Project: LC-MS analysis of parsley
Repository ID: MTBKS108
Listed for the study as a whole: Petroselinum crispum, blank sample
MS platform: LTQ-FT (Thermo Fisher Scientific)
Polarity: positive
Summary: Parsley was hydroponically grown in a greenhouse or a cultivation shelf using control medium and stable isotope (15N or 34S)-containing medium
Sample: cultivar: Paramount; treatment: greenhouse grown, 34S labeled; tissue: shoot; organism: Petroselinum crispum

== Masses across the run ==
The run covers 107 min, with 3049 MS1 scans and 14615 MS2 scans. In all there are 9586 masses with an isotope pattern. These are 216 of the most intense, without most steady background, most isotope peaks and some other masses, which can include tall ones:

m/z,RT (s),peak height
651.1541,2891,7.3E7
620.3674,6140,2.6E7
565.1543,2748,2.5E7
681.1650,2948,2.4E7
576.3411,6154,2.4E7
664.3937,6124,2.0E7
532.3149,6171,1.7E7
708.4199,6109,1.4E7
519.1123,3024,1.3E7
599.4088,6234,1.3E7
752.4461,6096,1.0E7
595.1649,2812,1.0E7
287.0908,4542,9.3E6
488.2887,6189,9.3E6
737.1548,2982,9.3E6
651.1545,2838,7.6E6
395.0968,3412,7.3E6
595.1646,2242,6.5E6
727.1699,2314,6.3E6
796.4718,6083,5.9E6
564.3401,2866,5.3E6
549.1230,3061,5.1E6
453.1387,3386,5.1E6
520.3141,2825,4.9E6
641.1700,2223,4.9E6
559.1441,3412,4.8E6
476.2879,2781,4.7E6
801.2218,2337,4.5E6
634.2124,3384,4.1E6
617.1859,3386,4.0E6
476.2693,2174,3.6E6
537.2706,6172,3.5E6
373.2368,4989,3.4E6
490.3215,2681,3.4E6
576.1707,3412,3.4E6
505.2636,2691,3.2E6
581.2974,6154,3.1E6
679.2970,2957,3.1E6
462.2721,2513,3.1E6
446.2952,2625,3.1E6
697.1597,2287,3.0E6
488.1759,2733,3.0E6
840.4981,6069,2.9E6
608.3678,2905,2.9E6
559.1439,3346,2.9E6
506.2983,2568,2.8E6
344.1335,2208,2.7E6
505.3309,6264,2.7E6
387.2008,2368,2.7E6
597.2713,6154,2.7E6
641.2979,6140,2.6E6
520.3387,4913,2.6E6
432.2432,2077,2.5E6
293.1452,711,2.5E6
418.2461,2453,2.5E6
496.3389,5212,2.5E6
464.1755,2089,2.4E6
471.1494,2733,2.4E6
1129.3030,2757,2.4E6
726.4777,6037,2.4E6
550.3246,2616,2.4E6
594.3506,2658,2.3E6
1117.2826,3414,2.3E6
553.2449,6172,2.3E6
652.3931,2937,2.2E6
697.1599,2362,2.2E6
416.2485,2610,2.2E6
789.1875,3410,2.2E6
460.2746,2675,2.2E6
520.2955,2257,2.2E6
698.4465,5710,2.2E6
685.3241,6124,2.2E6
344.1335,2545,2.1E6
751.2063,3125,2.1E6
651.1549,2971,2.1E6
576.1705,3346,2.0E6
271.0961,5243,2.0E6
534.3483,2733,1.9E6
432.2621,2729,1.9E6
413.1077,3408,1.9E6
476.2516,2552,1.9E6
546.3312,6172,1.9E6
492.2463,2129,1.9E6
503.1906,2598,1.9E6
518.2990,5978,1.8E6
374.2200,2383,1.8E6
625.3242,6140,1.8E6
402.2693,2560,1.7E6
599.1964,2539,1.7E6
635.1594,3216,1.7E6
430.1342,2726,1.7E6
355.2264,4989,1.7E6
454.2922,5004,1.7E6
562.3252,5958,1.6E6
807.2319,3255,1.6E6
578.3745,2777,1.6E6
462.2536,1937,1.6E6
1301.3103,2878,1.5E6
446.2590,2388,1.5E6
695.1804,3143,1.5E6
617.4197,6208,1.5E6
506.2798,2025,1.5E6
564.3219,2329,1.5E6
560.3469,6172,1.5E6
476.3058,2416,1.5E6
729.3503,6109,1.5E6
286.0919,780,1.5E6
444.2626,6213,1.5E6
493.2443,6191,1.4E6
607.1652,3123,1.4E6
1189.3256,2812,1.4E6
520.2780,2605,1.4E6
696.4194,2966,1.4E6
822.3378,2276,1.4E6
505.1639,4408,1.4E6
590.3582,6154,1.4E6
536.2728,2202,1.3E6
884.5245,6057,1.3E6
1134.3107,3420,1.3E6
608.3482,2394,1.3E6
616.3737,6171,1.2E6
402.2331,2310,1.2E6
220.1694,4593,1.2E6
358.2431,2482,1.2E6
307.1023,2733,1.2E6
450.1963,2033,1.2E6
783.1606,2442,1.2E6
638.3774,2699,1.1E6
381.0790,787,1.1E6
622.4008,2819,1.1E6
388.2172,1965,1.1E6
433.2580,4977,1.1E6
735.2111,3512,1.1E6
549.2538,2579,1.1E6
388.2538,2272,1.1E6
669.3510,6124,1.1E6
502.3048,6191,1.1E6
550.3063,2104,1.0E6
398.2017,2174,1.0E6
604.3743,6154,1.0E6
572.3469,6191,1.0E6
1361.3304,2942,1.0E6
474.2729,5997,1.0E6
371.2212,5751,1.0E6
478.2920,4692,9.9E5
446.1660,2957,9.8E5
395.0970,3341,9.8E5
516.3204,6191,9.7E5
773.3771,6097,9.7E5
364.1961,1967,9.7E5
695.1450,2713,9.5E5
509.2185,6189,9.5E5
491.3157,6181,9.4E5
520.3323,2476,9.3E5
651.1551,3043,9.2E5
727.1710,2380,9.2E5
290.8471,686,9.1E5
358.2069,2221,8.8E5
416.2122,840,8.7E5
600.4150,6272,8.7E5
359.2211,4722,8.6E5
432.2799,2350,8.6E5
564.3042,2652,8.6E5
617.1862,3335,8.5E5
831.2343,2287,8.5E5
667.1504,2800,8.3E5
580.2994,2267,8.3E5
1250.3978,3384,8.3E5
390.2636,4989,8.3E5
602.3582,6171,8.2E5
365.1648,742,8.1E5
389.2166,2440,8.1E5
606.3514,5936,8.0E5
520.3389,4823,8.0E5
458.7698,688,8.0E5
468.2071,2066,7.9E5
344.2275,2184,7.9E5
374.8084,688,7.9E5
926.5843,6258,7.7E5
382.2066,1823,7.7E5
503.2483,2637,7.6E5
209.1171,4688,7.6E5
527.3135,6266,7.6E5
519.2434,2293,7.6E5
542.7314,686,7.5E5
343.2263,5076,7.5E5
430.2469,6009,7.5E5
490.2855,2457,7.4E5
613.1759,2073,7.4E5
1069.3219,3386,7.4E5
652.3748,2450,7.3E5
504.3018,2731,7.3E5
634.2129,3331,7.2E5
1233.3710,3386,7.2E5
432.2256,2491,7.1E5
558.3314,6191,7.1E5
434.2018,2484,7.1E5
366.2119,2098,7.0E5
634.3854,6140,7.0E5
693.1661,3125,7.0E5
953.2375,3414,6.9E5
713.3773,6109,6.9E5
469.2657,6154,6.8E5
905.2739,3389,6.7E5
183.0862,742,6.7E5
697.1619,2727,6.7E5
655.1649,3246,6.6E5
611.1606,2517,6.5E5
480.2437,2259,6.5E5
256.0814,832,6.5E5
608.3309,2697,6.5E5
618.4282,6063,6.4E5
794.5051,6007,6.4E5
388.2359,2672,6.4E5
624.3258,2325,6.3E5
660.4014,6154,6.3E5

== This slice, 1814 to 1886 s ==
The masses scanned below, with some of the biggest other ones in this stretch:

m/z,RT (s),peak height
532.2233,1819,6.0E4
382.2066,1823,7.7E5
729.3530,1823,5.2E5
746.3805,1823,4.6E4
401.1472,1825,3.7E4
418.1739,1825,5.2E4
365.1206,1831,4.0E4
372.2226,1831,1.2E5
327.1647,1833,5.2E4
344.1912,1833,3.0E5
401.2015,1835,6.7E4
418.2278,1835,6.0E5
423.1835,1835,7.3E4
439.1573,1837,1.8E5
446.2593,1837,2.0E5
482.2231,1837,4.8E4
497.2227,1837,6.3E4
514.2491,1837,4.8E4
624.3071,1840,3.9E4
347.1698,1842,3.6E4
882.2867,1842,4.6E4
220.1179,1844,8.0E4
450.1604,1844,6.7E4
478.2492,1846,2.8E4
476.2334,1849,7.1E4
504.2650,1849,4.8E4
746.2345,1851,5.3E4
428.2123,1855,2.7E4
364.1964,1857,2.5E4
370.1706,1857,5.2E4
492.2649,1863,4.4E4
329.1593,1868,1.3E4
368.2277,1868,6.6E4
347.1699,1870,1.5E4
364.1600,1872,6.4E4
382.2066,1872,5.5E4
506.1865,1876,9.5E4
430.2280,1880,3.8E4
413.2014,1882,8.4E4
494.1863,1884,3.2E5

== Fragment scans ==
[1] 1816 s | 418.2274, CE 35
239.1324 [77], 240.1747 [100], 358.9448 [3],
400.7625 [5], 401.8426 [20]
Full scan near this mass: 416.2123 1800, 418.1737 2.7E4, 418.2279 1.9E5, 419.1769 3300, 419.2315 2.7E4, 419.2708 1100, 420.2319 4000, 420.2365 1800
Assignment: No confident formula. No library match.

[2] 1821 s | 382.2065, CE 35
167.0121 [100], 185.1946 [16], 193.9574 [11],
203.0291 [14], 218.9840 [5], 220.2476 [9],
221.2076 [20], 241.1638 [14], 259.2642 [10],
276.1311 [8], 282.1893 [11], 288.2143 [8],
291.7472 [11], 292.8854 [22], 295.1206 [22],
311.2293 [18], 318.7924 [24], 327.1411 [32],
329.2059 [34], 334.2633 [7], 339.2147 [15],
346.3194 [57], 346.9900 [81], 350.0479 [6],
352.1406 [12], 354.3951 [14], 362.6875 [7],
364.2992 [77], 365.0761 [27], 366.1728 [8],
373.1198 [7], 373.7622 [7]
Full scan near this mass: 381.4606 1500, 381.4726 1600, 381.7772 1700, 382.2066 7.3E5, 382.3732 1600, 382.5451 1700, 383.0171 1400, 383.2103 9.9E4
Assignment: Tentative composition C16H32NO9+. A better scan would help confirm this. Some main peaks are unassigned, so the spectrum may be mixed.

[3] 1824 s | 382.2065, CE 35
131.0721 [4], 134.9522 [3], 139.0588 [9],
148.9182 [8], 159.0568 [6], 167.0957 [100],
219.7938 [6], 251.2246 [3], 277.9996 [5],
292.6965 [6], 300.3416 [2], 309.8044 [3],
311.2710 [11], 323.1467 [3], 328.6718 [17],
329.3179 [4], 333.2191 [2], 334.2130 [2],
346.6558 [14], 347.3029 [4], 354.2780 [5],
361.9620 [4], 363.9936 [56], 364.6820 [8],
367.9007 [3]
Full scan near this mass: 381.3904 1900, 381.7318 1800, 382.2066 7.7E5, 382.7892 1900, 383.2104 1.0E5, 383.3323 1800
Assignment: Tentative composition C16H32NO9+. A better scan would help confirm this.

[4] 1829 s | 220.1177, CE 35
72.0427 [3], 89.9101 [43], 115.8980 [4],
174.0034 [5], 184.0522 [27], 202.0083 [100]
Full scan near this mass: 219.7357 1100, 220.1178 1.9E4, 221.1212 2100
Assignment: Tentative composition C9H18NO5+. Some main peaks are unassigned, so the spectrum may be mixed.

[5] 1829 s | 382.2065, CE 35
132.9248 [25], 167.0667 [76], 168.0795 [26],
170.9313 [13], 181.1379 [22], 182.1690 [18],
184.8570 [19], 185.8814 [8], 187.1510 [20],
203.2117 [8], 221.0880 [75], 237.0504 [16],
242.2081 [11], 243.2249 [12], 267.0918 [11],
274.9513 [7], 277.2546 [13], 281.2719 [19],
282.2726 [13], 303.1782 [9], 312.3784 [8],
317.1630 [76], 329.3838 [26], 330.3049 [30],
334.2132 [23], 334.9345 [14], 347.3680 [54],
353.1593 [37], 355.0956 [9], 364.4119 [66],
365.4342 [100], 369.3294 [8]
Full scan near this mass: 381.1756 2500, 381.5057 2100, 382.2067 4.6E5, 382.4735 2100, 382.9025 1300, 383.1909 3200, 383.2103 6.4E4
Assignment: Tentative composition C16H32NO9+. A better scan would help confirm this. Some main peaks are unassigned, so the spectrum may be mixed.

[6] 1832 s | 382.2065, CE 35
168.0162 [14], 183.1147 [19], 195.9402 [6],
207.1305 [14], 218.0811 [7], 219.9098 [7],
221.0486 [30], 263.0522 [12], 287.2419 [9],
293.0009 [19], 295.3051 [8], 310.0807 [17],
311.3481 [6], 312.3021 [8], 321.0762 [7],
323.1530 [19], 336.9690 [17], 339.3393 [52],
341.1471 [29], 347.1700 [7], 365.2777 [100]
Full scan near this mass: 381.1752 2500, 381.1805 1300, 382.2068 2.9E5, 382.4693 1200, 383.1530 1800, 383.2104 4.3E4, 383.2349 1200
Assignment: Tentative composition C16H32NO9+. A better scan would help confirm this. Some main peaks are unassigned, so the spectrum may be mixed.

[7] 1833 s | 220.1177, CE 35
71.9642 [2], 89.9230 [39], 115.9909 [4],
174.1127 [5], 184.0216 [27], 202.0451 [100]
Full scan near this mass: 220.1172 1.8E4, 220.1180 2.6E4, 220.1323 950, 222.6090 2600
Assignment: Tentative composition C9H18NO5+. Some main peaks are unassigned, so the spectrum may be mixed.

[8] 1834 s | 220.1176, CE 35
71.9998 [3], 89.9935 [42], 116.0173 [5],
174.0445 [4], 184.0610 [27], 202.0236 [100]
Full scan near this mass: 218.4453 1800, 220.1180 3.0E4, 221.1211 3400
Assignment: Tentative composition C9H18NO5+. A better scan would help confirm this. Some main peaks are unassigned, so the spectrum may be mixed.

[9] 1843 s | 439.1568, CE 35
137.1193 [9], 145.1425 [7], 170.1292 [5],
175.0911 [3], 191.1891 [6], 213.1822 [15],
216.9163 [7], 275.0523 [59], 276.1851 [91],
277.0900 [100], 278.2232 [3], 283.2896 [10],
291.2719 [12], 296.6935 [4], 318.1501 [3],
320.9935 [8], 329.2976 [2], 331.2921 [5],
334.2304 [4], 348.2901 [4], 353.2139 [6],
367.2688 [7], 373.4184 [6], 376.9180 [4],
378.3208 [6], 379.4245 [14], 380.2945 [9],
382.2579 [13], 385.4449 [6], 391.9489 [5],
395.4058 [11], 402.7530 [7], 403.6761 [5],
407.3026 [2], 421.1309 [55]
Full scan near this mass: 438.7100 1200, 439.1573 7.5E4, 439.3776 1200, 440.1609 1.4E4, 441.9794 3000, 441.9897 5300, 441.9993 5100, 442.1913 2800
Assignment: Tentative composition C19H28NaO10+. Some main peaks are unassigned, so the spectrum may be mixed.

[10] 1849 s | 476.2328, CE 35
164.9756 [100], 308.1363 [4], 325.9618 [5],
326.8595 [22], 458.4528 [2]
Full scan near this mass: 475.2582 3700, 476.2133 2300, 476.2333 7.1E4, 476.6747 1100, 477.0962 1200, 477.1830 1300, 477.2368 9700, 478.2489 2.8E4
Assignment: No confident formula. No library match.

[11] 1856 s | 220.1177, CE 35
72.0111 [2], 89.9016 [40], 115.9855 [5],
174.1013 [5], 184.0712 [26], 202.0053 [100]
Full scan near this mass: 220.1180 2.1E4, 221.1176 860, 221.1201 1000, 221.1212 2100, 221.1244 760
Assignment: Tentative composition C9H18NO5+. A better scan would help confirm this. Some main peaks are unassigned, so the spectrum may be mixed.

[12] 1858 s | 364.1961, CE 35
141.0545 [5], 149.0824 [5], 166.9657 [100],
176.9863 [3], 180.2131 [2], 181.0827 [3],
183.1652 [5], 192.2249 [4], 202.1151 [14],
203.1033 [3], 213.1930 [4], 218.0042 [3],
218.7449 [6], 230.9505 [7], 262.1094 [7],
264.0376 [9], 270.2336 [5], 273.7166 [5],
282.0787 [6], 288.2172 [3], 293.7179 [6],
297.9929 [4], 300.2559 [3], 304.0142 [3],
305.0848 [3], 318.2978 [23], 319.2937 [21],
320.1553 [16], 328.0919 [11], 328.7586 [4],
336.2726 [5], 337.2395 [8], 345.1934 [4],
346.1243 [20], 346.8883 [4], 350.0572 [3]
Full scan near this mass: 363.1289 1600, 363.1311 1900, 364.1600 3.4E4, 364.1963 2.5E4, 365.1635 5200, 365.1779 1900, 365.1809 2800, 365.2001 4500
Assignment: Tentative composition C16H30NO8+. This ion alone may not settle the call. Some main peaks are unassigned, so the spectrum may be mixed. The spectrum may be mixed.

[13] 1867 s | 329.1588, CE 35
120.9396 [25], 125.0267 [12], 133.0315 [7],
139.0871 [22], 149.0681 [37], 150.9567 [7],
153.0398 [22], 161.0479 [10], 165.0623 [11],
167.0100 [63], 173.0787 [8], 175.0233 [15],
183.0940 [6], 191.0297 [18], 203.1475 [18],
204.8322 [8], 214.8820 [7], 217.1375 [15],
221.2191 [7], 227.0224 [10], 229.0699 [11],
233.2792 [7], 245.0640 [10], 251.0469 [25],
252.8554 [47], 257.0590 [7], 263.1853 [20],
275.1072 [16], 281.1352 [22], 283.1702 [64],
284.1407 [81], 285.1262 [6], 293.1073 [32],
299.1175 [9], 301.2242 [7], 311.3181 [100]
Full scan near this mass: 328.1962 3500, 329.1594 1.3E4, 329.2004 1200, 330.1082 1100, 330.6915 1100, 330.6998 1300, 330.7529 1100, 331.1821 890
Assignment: Tentative composition C16H25O7+. May be an in-source fragment. Some main peaks are unassigned, so the spectrum may be mixed.

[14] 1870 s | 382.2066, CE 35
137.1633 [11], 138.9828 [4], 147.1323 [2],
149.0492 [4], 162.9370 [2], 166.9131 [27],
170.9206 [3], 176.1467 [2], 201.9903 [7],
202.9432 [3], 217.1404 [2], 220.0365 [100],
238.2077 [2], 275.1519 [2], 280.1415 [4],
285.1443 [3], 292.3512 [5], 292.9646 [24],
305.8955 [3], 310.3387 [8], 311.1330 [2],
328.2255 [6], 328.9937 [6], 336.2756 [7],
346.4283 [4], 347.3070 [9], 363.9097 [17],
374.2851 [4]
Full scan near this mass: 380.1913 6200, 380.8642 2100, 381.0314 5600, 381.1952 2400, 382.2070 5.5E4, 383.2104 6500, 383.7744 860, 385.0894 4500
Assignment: The ion is C16H32NO9+. A better scan would help confirm this. Some main peaks are unassigned, so the spectrum may be mixed.

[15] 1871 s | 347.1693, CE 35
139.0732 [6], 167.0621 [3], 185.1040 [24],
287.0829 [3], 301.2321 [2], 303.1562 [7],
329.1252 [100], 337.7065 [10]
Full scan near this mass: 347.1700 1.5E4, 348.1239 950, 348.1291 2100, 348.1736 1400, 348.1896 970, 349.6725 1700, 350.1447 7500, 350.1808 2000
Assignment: Tentative composition C16H27O8+. May be an in-source fragment. Some main peaks are unassigned, so the spectrum may be mixed.

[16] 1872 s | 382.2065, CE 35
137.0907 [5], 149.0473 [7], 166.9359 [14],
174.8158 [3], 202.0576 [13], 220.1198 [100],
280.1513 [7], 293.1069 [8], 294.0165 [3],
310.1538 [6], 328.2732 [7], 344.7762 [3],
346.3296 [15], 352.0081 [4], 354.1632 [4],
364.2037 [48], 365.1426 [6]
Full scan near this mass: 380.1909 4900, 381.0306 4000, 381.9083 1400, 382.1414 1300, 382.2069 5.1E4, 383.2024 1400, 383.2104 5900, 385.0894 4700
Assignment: The ion is C16H32NO9+. A better scan would help confirm this.

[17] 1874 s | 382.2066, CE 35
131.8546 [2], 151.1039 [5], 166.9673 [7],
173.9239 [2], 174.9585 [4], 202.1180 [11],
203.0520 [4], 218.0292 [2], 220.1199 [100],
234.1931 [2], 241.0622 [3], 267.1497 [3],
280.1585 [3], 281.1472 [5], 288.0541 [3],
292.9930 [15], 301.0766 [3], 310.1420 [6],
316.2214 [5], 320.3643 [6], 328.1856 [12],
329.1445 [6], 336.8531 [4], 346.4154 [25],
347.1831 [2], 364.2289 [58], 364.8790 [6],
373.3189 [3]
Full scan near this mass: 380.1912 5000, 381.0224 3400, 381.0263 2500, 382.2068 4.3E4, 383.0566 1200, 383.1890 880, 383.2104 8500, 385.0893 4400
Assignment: The ion is C16H32NO9+. A better scan would help confirm this.

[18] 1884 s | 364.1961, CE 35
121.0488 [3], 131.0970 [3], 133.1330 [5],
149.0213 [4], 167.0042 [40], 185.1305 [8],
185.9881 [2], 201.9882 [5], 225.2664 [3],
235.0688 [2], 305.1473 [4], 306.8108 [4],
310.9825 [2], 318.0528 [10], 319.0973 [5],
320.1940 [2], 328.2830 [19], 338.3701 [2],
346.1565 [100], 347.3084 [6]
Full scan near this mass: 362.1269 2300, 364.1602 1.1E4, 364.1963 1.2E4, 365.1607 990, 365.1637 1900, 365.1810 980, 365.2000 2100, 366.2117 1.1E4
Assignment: Tentative composition C16H30NO8+. This ion alone may not settle the call. Some main peaks are unassigned, so the spectrum may be mixed.

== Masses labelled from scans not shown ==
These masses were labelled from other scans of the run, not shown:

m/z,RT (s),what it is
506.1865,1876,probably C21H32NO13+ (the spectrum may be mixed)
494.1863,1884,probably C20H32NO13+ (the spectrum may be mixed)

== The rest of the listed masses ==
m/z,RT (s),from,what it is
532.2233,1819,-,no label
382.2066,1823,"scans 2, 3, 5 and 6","tentatively C16H32NO9+ (the spectrum may be mixed), which with 729.3530 and 746.3805 fits [M+NH4]+ of C16H28O9"
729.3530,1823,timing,probably [2M+H]+ of the molecule that gives 382.2066 (tentatively C16H28O9)
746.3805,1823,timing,probably [2M+NH4]+ of the molecule that gives 382.2066 (tentatively C16H28O9)
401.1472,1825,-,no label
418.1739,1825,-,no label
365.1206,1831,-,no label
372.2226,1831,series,"likely a PEG-type polymer or detergent, one of a series with steps of C2H4O"
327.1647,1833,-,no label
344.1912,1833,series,"likely a PEG-type polymer or detergent, one of a series with steps of C2H4O"
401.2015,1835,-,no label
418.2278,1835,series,"likely a PEG-type polymer or detergent, one of a series with steps of C2H4O"
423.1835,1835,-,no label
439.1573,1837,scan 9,"tentatively C19H28NaO10+ (the spectrum may be mixed), in a PEG-type series, so probably a contaminant"
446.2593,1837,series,"likely a PEG-type polymer or detergent, one of a series with steps of C2H4O"
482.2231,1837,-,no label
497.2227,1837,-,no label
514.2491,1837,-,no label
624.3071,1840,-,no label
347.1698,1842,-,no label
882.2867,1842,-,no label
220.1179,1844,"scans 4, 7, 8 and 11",tentatively C9H18NO5+ (the spectrum may be mixed)
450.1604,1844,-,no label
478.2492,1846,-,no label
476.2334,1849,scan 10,no label
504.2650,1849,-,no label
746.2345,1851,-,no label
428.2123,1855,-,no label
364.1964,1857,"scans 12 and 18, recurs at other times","tentatively C16H30NO8+ (the spectrum may be mixed) (perhaps background, or a peak's tail)"
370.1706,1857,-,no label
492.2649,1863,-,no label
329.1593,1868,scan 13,tentatively C16H25O7+ (the spectrum may be mixed)
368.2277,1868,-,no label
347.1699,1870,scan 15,tentatively C16H27O8+ (the spectrum may be mixed)
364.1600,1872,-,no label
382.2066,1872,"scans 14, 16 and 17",probably C16H32NO9+ (the spectrum may be mixed)
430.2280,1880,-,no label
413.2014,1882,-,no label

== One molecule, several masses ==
- At 1823 s, 3 masses probably come from one molecule, C16H28O9: 382.2066 [M+NH4]+, 729.3530 [2M+H]+ and 746.3805 [2M+NH4]+.